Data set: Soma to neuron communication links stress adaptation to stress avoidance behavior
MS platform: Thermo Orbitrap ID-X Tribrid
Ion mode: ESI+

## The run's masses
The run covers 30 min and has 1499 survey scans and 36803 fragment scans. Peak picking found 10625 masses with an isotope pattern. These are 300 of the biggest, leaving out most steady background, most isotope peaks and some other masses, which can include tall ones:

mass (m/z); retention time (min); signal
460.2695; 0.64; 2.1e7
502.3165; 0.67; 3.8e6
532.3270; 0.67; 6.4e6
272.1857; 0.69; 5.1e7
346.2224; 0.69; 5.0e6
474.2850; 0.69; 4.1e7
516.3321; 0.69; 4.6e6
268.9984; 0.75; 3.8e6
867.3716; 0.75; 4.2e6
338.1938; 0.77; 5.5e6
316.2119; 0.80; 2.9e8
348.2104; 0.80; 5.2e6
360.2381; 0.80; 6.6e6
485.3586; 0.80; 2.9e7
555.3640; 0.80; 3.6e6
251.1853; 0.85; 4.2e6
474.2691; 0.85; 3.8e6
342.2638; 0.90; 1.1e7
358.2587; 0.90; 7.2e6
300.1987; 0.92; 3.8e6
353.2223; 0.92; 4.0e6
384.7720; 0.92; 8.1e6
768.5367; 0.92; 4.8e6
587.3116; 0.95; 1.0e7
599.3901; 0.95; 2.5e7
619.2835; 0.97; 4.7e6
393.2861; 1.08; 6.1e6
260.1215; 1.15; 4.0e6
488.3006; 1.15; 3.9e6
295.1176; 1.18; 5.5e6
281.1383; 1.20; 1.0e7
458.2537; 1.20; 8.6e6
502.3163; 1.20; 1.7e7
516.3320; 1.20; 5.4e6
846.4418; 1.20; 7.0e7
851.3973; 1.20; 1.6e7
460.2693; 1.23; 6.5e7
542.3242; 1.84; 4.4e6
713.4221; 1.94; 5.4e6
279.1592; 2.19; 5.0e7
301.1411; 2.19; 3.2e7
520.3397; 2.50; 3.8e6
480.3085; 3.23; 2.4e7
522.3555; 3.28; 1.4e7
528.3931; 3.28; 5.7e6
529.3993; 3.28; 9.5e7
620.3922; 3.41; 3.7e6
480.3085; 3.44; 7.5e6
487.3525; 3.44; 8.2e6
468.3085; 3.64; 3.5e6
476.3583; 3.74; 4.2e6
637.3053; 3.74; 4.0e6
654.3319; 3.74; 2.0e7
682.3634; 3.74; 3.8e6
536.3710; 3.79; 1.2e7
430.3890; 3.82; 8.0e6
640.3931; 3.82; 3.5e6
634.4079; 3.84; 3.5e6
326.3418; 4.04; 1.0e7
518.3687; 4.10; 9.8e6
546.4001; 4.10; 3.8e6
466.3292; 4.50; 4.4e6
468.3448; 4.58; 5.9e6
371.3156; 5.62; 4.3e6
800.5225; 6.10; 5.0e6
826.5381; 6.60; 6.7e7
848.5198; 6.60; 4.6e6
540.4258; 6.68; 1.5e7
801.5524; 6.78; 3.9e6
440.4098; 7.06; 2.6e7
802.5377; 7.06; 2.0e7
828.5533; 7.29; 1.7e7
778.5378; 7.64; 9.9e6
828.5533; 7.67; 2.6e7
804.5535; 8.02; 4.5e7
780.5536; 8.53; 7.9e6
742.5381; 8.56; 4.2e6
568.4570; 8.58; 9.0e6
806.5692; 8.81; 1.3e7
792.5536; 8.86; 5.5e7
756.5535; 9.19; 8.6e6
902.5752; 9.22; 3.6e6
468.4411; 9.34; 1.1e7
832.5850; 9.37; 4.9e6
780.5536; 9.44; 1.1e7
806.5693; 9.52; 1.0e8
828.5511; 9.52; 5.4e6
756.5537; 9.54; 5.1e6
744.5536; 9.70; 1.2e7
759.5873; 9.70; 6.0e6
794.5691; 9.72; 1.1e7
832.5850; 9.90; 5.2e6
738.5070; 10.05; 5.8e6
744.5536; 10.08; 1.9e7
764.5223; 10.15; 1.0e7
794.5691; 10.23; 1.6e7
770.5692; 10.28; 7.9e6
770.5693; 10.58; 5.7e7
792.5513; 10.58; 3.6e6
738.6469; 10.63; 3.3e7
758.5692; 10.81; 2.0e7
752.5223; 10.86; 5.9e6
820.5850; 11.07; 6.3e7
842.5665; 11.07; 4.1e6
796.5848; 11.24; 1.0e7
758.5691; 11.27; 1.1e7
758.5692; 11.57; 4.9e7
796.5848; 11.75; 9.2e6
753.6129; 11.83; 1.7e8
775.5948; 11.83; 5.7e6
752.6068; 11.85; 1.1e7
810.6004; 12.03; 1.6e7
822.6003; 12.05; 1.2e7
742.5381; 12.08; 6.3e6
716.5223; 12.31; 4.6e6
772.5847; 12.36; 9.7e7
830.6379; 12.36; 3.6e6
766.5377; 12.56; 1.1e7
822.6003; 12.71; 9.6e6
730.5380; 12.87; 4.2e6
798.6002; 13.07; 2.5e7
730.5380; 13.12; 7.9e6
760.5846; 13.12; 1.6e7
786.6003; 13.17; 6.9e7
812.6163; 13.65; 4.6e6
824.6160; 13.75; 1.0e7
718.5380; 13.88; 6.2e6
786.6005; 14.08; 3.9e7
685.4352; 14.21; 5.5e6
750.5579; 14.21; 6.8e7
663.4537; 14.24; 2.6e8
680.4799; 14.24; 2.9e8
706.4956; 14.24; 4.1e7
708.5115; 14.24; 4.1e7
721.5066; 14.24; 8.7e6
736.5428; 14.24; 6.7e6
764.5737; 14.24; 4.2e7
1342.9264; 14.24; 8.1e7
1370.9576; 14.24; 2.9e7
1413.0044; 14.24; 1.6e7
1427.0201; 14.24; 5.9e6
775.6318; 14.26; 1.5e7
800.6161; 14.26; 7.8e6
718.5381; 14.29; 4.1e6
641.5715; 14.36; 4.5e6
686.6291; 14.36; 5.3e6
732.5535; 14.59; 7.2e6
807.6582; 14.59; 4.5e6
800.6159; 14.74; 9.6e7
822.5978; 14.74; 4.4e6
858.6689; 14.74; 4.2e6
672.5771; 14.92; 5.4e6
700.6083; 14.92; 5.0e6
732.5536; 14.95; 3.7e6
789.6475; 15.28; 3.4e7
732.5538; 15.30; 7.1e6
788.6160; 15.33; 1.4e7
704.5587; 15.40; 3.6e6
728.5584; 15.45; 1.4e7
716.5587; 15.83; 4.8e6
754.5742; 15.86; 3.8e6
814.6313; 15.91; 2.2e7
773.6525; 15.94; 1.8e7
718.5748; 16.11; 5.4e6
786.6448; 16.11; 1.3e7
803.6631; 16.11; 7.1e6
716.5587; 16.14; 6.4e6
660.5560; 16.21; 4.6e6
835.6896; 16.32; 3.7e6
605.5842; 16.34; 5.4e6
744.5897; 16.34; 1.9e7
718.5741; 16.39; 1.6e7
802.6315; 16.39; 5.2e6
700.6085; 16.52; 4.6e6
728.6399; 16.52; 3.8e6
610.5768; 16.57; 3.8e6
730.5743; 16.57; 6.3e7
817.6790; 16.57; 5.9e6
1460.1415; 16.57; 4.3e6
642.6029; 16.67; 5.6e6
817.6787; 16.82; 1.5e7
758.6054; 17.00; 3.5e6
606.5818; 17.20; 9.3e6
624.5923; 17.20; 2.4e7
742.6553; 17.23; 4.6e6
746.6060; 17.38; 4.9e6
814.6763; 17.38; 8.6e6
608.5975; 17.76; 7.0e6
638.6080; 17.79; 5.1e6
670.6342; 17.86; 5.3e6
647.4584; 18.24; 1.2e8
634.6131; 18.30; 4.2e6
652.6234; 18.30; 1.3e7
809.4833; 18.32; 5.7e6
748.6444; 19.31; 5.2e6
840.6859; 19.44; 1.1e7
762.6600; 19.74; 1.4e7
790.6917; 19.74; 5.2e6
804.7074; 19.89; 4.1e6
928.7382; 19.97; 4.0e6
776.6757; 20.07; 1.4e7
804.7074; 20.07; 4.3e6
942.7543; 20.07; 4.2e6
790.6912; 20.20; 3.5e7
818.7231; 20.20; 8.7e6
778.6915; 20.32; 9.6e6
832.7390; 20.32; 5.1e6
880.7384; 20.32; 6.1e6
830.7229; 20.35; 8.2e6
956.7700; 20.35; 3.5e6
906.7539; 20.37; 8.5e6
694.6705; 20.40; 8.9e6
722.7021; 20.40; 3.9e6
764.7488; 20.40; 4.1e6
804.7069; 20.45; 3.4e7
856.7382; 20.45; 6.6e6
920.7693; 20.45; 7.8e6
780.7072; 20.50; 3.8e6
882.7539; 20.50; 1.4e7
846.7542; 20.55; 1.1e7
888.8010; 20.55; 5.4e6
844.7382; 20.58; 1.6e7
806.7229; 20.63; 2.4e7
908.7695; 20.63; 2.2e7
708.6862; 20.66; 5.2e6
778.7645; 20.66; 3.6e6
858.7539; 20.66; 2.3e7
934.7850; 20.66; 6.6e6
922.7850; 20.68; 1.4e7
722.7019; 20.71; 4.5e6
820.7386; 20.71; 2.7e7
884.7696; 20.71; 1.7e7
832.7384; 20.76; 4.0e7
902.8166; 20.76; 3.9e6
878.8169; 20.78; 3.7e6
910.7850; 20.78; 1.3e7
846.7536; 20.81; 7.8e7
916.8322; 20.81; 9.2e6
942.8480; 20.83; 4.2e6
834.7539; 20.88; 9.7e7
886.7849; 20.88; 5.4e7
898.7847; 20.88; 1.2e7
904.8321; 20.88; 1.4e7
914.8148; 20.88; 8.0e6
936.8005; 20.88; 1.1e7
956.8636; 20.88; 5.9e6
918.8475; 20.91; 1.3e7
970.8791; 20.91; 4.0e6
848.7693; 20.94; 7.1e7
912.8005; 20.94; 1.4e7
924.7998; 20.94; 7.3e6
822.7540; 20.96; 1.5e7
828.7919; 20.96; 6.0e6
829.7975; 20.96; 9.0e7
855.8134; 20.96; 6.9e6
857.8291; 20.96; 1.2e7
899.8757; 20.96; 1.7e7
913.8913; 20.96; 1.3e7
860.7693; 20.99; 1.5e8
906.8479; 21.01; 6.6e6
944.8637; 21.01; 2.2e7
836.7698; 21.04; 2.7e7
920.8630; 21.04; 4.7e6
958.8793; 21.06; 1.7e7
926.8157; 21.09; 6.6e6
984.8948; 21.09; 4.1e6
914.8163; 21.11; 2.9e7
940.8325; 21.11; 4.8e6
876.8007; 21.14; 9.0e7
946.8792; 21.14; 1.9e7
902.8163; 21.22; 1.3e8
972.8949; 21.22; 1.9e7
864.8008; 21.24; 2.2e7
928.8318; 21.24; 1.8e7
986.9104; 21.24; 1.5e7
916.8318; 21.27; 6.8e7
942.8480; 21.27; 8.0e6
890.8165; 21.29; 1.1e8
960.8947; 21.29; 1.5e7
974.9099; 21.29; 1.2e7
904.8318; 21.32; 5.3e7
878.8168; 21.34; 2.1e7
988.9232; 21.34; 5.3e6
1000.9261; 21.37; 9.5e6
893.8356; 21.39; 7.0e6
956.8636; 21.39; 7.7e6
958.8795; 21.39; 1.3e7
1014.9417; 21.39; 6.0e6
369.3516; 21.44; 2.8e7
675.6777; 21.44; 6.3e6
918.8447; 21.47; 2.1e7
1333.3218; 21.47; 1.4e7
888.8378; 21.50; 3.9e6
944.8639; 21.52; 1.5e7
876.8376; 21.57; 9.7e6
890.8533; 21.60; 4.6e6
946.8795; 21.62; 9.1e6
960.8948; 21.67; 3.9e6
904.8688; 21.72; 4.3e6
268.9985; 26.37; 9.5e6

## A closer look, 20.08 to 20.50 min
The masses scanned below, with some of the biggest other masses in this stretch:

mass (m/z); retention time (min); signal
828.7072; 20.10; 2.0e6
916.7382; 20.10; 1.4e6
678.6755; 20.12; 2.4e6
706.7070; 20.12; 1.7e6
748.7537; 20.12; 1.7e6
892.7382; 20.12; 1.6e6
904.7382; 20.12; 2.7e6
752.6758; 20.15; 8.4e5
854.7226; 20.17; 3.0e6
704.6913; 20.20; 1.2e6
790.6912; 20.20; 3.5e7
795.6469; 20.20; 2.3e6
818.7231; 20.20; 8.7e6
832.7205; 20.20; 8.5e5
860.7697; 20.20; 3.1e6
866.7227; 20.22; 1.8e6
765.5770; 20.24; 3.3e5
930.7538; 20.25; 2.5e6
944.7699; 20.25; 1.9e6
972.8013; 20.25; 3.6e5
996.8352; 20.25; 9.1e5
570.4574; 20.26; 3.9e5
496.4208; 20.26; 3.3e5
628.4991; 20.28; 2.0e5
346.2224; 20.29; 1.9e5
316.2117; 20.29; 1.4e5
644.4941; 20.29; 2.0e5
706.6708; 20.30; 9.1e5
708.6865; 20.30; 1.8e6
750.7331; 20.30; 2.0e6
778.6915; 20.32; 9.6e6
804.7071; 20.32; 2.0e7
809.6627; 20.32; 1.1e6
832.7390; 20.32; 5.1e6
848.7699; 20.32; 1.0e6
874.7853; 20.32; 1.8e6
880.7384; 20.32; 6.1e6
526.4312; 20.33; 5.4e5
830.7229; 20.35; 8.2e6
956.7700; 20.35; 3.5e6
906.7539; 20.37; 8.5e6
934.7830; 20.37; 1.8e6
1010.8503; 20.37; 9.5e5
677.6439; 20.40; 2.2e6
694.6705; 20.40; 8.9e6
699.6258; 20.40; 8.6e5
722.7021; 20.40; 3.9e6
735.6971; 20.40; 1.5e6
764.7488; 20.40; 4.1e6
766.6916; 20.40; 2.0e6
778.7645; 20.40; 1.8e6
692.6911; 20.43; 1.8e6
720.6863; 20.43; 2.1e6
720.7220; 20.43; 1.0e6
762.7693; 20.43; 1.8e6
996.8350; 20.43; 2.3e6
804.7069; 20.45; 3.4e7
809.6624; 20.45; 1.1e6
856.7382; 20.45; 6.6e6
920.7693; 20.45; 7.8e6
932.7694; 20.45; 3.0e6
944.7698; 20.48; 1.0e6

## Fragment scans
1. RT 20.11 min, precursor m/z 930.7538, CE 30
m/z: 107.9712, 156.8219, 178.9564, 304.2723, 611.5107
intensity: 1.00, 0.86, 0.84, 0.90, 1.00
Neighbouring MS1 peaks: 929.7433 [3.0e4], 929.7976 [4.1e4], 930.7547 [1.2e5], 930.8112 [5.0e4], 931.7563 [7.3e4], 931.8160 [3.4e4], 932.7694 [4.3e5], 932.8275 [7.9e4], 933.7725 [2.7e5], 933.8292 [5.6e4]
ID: Ion formula C60H100NO6+; adduct and structure open. This scan alone may not settle the call. Some main peaks are unassigned, so the spectrum may be mixed.

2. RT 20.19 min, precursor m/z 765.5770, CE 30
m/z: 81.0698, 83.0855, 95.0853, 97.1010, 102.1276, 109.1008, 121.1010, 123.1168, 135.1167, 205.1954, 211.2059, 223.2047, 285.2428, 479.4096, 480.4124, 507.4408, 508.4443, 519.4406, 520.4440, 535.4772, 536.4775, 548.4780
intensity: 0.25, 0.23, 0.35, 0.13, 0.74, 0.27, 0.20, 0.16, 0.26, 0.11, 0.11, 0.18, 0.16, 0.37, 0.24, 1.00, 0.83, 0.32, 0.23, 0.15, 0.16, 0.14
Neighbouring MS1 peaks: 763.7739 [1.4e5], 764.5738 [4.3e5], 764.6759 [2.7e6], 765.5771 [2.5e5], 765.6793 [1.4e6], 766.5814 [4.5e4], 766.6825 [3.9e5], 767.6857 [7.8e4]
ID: Fragments with one fitting formula: 135.1167 C10H15+, 123.1168 C9H15+, 121.1010 C9H13+, 109.1008 C8H13+, 102.1276 C6H16N+, 97.1010 C7H13+, 95.0853 C7H11+, 83.0855 C6H11+, 81.0698 C6H9+. Formula: undetermined. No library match. The spectrum may be mixed.

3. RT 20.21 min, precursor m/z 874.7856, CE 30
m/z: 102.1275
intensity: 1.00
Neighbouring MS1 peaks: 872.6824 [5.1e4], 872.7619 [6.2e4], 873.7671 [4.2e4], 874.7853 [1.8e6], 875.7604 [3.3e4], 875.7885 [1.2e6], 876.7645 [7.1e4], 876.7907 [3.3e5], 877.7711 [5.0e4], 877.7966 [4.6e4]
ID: Ion formula C55H104NO6+; adduct and structure open.
Assigned peaks: 102.1275 = C6H16N+

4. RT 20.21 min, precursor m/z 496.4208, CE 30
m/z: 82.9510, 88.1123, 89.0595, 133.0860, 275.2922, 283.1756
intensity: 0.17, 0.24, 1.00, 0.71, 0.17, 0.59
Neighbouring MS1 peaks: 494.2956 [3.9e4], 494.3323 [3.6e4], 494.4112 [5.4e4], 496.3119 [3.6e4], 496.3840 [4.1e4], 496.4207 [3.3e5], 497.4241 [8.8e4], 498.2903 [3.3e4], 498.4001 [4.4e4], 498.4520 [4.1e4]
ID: Ion formula C26H58NO7+; adduct and structure open.
Assigned peaks: 283.1756 = C12H27O7+

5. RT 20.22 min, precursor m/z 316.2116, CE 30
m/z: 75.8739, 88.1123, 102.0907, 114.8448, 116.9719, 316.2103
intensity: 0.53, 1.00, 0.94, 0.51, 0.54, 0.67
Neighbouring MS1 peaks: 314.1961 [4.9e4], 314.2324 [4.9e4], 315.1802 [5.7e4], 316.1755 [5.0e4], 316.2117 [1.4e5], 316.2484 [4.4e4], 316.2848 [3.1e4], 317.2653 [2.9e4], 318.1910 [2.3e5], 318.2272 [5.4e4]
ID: Ion formula probably C16H30NO5+. This ion alone may not settle the call.
Assigned peaks: 316.2103 = C16H30NO5+ (precursor); 102.0907 = C5H12NO+; 88.1123 = C5H14N+

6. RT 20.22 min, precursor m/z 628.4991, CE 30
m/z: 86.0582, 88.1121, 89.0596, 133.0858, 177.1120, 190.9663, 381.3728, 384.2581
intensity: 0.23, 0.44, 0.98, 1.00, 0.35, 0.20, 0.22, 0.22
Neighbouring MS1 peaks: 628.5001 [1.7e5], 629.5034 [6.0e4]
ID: Ion formula C32H70NO10+; adduct and structure open. Likely class: Organooxygen compounds.
Assigned peaks: 384.2581 = C17H38NO8+; 177.1120 = C8H17O4+; 133.0858 = C6H13O3+; 89.0596 = C4H9O2+

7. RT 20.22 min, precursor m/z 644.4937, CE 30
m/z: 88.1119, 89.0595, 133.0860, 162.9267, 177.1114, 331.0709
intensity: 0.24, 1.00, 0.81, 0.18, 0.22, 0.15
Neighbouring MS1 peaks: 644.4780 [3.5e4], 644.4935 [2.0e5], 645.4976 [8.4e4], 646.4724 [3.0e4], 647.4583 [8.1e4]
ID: Ion formula C32H70NO11+; adduct and structure open. Likely class: Organooxygen compounds.
Assigned peaks: 177.1114 = C8H17O4+; 133.0860 = C6H13O3+; 89.0595 = C4H9O2+

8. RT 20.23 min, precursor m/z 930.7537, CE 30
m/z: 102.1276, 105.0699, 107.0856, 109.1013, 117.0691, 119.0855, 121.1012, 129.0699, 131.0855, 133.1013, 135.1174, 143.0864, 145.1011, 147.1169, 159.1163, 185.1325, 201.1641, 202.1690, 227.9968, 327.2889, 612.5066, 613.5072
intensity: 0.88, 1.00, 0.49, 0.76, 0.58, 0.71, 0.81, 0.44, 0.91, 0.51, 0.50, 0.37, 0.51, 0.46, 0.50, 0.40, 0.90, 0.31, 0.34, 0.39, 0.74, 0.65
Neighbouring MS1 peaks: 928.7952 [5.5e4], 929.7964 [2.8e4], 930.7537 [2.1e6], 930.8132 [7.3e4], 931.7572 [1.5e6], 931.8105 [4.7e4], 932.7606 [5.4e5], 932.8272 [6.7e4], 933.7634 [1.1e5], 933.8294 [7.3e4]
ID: Ion formula C60H100NO6+; adduct and structure open.
Assigned peaks: 613.5072 = C39H67NO4+•; 327.2889 = C20H39O3+; 201.1641 = C15H21+; 185.1325 = C14H17+; 159.1163 = C12H15+; 147.1169 = C11H15+; 145.1011 = C11H13+; 135.1174 = C10H15+; 133.1013 = C10H13+; 131.0855 = C10H11+; 129.0699 = C10H9+; 121.1012 = C9H13+; 119.0855 = C9H11+; 117.0691 = C9H9+; 109.1013 = C8H13+; 107.0856 = C8H11+; 105.0699 = C8H9+

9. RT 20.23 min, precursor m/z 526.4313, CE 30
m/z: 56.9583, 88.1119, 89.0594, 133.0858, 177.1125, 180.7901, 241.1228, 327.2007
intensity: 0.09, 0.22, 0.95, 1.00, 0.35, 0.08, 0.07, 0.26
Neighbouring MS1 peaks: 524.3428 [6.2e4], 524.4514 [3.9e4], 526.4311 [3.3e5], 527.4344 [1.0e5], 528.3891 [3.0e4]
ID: Ion formula C27H60NO8+; adduct and structure open. Likely class: Organooxygen compounds.
Assigned peaks: 327.2007 = C14H31O8+

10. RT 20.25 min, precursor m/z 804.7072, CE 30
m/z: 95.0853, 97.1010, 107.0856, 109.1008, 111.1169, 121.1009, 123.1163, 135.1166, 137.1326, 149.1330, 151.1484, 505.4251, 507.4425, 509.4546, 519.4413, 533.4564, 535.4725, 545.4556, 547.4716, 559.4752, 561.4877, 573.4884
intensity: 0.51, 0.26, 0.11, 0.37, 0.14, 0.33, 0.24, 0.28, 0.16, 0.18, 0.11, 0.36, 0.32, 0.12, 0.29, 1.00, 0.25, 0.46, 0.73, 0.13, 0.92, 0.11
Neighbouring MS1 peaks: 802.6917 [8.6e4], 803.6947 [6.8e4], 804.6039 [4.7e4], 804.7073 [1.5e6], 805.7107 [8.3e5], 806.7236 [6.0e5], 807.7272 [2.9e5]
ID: Lipid: TG 47:3 (C50H90O6, [M+NH4]+).
Assigned peaks: 573.4884 = C37H65O4+; 561.4877 = C36H65O4+; 547.4716 = C35H63O4+; 545.4556 = C35H61O4+; 535.4725 = C34H63O4+; 533.4564 = C34H61O4+; 519.4413 = C33H59O4+; 509.4546 = C32H61O4+; 505.4251 = C32H57O4+; 151.1484 = C11H19+; 149.1330 = C11H17+; 137.1326 = C10H17+; 135.1166 = C10H15+; 123.1163 = C9H15+; 121.1009 = C9H13+; 111.1169 = C8H15+; 109.1008 = C8H13+; 107.0856 = C8H11+; 97.1010 = C7H13+; 95.0853 = C7H11+

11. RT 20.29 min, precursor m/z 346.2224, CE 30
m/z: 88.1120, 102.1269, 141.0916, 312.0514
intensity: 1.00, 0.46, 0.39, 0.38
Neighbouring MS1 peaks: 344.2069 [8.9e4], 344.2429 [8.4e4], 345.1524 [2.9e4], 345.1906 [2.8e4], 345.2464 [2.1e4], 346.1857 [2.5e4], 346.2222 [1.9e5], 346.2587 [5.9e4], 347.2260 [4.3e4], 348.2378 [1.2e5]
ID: Ion formula C17H32NO6+; adduct and structure open.
Assigned peaks: 141.0916 = C8H13O2+; 102.1269 = C6H16N+; 88.1120 = C5H14N+

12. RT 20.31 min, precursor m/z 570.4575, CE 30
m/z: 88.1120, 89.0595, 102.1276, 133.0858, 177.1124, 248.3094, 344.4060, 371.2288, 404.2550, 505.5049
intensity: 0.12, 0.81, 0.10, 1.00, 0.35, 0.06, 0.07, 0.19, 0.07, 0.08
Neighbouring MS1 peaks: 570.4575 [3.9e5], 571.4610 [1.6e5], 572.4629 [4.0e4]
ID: Likely formula C29H60O9 ([M+NH4]+, ion C29H64NO9+).
Candidates for C29H60O9 [M+NH4]+, with the chance of each: CCCCCCCCCCCC(C)OCCOCCOCCOCCOCCOCCOCCOCCO: 26%; CCCCCCCCCCCCCOCCOCCOCCOCCOCCOCCOCCOCCO: 14%; CCCCCCCCCCC(CC)OCCOCCOCCOCCOCCOCCOCCOCCO (in silico): 4%; CCCCCCC(CCCCCC)OCCOCCOCCOCCOCCOCCOCCOCCO (in silico): 3%; not listed: 53%
Assigned peaks: 177.1124 = C8H17O4+; 133.0858 = C6H13O3+; 89.0595 = C4H9O2+

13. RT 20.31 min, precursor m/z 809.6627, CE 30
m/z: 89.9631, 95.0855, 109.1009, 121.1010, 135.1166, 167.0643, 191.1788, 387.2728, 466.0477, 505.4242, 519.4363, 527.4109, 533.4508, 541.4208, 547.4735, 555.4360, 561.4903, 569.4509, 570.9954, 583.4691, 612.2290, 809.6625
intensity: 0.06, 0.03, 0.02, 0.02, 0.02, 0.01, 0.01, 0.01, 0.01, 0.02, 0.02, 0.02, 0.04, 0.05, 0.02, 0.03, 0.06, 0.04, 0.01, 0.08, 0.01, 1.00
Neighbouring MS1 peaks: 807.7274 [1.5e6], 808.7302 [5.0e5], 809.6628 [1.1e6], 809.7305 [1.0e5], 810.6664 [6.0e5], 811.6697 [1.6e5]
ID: Comes out with scan 10, and together they fit one molecule, C50H90O6, as [M+NH4]+ there and [M+Na]+ here. The ion is then C50H90NaO6+.
Assigned peaks: 809.6625 = C50H90NaO6+ (precursor); 583.4691 = C36H64NaO4+; 555.4360 = C34H60NaO4+; 541.4208 = C33H58NaO4+; 519.4363 = C31H60NaO4+; 505.4242 = C32H57O4+; 387.2728 = C21H39O6+; 191.1788 = C14H23+; 135.1166 = C10H15+; 121.1010 = C9H13+; 109.1009 = C8H13+; 95.0855 = C7H11+

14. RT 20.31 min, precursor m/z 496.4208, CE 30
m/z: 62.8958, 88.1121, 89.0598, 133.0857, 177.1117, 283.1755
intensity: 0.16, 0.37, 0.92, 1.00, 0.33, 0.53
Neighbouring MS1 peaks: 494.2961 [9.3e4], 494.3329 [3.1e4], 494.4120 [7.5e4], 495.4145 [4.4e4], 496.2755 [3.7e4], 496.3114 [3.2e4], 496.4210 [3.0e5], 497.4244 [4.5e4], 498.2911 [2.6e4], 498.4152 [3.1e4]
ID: Ion formula C26H58NO7+; adduct and structure open.
Assigned peaks: 283.1755 = C12H27O7+

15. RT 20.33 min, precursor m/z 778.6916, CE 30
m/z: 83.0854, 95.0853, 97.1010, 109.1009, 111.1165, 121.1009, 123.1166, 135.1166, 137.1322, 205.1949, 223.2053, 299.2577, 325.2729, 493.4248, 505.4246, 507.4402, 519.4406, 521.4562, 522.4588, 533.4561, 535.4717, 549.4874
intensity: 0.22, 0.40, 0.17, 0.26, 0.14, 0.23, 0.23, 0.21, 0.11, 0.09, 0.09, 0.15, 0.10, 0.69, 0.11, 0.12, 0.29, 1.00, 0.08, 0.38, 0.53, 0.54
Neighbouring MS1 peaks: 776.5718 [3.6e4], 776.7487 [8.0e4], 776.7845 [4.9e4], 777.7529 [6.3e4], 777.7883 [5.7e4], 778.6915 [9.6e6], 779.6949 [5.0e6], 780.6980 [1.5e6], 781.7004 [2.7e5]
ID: triacylglycerol; TG 45:2; C48H88O6; [M+NH4]+.
Assigned peaks: 549.4874 = C35H65O4+; 535.4717 = C34H63O4+; 533.4561 = C34H61O4+; 521.4562 = C33H61O4+; 519.4406 = C33H59O4+; 507.4402 = C32H59O4+; 505.4246 = C32H57O4+; 493.4248 = C31H57O4+; 325.2729 = C20H37O3+; 299.2577 = C18H35O3+; 223.2053 = C15H27O+; 205.1949 = C15H25+; 137.1322 = C10H17+; 135.1166 = C10H15+; 123.1166 = C9H15+; 121.1009 = C9H13+; 111.1165 = C8H15+; 109.1009 = C8H13+; 97.1010 = C7H13+; 95.0853 = C7H11+; 83.0854 = C6H11+

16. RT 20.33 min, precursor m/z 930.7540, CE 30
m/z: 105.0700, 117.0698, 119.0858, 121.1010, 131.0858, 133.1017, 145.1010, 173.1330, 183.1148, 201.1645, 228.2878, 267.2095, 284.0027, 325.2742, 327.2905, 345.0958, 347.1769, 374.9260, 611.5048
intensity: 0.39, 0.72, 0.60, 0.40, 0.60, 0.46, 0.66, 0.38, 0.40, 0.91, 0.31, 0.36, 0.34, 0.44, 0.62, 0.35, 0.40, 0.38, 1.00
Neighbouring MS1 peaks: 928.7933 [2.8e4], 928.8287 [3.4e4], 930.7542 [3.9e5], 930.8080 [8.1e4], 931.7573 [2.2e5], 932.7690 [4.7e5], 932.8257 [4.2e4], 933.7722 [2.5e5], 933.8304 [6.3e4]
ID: Ion formula C60H100NO6+; adduct and structure open.
Assigned peaks: 611.5048 = C43H65NO+•; 267.2095 = C20H27+; 173.1330 = C13H17+; 145.1010 = C11H13+; 133.1017 = C10H13+; 131.0858 = C10H11+; 121.1010 = C9H13+; 119.0858 = C9H11+; 117.0698 = C9H9+; 105.0700 = C8H9+

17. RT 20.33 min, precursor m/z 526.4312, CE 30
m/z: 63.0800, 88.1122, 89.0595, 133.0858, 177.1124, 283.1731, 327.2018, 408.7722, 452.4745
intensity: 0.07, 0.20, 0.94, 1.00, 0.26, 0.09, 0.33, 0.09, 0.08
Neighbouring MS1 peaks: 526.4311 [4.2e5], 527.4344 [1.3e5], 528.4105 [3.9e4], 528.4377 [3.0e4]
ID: Ion formula C27H60NO8+; adduct and structure open.
Assigned peaks: 327.2018 = C14H31O8+

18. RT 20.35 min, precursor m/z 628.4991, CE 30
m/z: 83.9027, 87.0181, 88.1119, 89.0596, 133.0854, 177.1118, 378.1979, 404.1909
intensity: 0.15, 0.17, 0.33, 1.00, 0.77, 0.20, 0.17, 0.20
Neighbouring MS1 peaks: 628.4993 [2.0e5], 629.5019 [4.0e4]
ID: Ion formula C32H70NO10+; adduct and structure open.
Assigned peaks: 177.1118 = C8H17O4+; 133.0854 = C6H13O3+; 89.0596 = C4H9O2+

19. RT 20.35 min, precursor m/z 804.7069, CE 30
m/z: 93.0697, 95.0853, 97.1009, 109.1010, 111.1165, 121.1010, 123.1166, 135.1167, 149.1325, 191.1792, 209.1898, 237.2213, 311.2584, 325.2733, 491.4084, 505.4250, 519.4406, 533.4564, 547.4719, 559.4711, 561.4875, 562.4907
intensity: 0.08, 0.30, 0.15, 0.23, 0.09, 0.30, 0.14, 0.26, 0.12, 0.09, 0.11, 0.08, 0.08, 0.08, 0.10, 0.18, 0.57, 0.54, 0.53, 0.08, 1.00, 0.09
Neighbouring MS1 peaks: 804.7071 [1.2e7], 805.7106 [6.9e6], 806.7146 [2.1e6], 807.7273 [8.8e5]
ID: Level 3: TG 47:3 | C50H90O6 | [M+NH4]+. Sum composition; the individual chains are not resolved.
Assigned peaks: 561.4875 = C36H65O4+; 559.4711 = C36H63O4+; 547.4719 = C35H63O4+; 533.4564 = C34H61O4+; 519.4406 = C33H59O4+; 505.4250 = C32H57O4+; 491.4084 = C31H55O4+; 325.2733 = C20H37O3+; 311.2584 = C19H35O3+; 237.2213 = C16H29O+; 209.1898 = C14H25O+; 191.1792 = C14H23+; 149.1325 = C11H17+; 135.1167 = C10H15+; 123.1166 = C9H15+; 121.1010 = C9H13+; 111.1165 = C8H15+; 109.1010 = C8H13+; 97.1009 = C7H13+; 95.0853 = C7H11+; 93.0697 = C7H9+

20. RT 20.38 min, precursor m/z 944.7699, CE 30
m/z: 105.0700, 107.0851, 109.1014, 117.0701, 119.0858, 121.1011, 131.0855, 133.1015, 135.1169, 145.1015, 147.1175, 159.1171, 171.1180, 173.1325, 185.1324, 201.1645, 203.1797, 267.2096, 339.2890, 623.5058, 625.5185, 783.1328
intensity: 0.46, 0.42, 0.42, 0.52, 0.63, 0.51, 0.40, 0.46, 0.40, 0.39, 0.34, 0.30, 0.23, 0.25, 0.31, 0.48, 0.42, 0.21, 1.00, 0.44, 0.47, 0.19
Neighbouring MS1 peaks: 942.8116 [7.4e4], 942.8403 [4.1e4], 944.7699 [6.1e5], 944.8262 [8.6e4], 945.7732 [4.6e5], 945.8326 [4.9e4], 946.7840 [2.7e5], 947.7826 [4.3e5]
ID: Ion formula C61H102NO6+; adduct and structure open.
Assigned peaks: 625.5185 = C41H69O4+; 623.5058 = C44H65NO+•; 339.2890 = C21H39O3+; 267.2096 = C20H27+; 203.1797 = C15H23+; 185.1324 = C14H17+; 173.1325 = C13H17+; 159.1171 = C12H15+; 147.1175 = C11H15+; 145.1015 = C11H13+; 135.1169 = C10H15+; 133.1015 = C10H13+; 131.0855 = C10H11+; 121.1011 = C9H13+; 119.0858 = C9H11+; 117.0701 = C9H9+; 109.1014 = C8H13+; 107.0851 = C8H11+; 105.0700 = C8H9+

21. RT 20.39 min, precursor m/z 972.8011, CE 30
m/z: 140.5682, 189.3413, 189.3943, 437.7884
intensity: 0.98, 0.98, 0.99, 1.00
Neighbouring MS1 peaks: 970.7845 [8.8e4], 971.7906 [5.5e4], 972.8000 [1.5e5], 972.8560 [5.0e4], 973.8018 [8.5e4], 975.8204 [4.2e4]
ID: Ion formula probably C63H106NO6+. This scan alone may not settle the call. Some main peaks are unassigned, so the spectrum may be mixed.

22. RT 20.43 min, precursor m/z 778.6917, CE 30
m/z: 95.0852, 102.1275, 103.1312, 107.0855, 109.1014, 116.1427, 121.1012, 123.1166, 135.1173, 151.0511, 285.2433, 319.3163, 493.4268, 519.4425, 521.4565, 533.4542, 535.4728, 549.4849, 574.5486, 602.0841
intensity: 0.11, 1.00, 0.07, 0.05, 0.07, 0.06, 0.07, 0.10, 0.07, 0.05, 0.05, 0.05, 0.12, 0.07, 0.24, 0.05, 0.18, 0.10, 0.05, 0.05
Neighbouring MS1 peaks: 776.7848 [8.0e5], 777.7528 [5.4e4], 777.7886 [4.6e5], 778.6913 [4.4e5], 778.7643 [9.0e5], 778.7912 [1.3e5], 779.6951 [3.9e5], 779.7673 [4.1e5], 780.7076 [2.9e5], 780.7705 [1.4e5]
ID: Ion formula C48H92NO6+; adduct and structure open.
Assigned peaks: 535.4728 = C34H63O4+; 533.4542 = C34H61O4+; 521.4565 = C33H61O4+; 135.1173 = C10H15+; 123.1166 = C9H15+; 121.1012 = C9H13+; 109.1014 = C8H13+; 107.0855 = C8H11+; 95.0852 = C7H11+

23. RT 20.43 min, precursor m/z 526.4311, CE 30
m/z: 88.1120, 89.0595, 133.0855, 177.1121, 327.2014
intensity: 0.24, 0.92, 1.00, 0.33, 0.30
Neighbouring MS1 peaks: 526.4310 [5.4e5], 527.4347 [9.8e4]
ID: Ion formula C27H60NO8+; adduct and structure open.
Assigned peaks: 327.2014 = C14H31O8+

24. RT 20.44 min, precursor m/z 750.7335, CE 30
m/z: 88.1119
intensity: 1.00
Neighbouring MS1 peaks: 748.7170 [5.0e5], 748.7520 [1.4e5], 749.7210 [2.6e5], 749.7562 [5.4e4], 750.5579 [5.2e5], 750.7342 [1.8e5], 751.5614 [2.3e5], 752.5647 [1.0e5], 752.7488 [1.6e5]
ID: Ion formula probably C48H96NO4+. This scan alone may not settle the call. The spectrum may be mixed.

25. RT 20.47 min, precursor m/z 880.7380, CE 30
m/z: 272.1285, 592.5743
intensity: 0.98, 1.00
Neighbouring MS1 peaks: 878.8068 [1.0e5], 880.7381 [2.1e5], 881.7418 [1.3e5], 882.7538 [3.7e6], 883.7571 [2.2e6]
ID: Ion formula probably C56H98NO6+. This scan alone may not settle the call.

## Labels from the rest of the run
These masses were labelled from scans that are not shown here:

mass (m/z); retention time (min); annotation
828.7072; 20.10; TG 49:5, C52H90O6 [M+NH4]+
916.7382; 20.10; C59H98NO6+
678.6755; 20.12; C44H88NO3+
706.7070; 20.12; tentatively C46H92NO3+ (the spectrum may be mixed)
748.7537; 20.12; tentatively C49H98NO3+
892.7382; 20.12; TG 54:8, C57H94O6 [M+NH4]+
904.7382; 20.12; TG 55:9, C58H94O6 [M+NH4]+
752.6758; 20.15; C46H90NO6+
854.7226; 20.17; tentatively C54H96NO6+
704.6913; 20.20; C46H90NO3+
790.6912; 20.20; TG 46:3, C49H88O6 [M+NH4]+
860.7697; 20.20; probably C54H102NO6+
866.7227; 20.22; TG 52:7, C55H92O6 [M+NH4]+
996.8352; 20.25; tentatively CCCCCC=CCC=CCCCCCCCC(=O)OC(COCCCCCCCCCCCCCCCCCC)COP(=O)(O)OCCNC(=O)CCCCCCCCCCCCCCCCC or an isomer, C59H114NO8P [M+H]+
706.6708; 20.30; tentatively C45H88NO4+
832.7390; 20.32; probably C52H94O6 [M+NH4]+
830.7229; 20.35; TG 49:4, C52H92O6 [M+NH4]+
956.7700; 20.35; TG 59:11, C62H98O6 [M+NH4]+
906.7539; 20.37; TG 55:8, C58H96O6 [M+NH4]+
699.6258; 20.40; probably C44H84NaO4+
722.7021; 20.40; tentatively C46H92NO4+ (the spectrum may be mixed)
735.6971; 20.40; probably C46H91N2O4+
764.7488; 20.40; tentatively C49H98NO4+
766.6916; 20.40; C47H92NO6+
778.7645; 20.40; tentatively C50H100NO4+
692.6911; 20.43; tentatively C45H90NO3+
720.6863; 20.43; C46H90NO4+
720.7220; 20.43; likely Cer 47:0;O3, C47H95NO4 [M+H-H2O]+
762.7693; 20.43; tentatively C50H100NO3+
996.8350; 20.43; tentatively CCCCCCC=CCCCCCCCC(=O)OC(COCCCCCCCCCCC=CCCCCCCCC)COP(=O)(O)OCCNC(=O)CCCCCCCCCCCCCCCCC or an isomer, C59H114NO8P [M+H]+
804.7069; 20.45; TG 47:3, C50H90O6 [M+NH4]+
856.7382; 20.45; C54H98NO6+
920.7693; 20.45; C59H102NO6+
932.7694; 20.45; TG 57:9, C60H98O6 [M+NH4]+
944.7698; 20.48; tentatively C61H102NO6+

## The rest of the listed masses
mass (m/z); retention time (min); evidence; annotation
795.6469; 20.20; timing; probably [M+Na]+ of the molecule that gives 790.6912 (TG 46:3)
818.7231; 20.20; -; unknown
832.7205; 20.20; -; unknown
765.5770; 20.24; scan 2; unknown
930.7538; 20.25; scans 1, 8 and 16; probably C60H100NO6+ (the spectrum may be mixed)
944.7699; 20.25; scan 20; C61H102NO6+
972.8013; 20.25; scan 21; tentatively C63H106NO6+ (the spectrum may be mixed)
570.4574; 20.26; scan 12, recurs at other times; probably C29H60O9 [M+NH4]+ (perhaps background, or a peak's tail)
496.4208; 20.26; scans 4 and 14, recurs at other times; C26H58NO7+ (perhaps background, or a peak's tail)
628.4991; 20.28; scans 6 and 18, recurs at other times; C32H70NO10+ (perhaps background, or a peak's tail)
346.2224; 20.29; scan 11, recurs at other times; C17H32NO6+ (perhaps background, or a peak's tail)
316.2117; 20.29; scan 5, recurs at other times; tentatively C16H30NO5+ (perhaps background, or a peak's tail)
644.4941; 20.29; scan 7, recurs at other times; C32H70NO11+ (perhaps background, or a peak's tail)
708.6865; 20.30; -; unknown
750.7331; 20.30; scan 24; tentatively C48H96NO4+ (the spectrum may be mixed)
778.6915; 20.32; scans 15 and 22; TG 45:2, C48H88O6 [M+NH4]+
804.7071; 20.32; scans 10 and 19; TG 47:3, C50H90O6 [M+NH4]+
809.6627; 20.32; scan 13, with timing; probably [M+Na]+ of the molecule that gives 804.7071 (TG 47:3)
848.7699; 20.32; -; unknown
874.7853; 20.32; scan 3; C55H104NO6+
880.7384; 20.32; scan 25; tentatively C56H98NO6+
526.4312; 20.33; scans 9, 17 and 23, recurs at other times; C27H60NO8+ (perhaps background, or a peak's tail)
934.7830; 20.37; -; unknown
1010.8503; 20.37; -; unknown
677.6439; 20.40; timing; probably [M+H]+ of the molecule that gives 699.6258 (C44H84O4)
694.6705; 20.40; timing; probably [M+NH4]+ of the molecule that gives 699.6258 (C44H84O4)
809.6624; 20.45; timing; probably [M+Na]+ of the molecule that gives 804.7069 (TG 47:3)

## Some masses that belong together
- At 20.20 min, 2 masses probably come from one molecule, TG 46:3 (C49H88O6): 790.6912 [M+NH4]+ and 795.6469 [M+Na]+.
- At 20.32 min, 2 masses probably come from one molecule, TG 47:3 (C50H90O6): 804.7071 [M+NH4]+ and 809.6627 [M+Na]+.
- At 20.40 min, 3 masses probably come from one molecule, C44H84O4: 699.6258 [M+Na]+, 677.6439 [M+H]+ and 694.6705 [M+NH4]+.
- At 20.45 min, 2 masses probably come from one molecule, TG 47:3 (C50H90O6): 804.7069 [M+NH4]+ and 809.6624 [M+Na]+.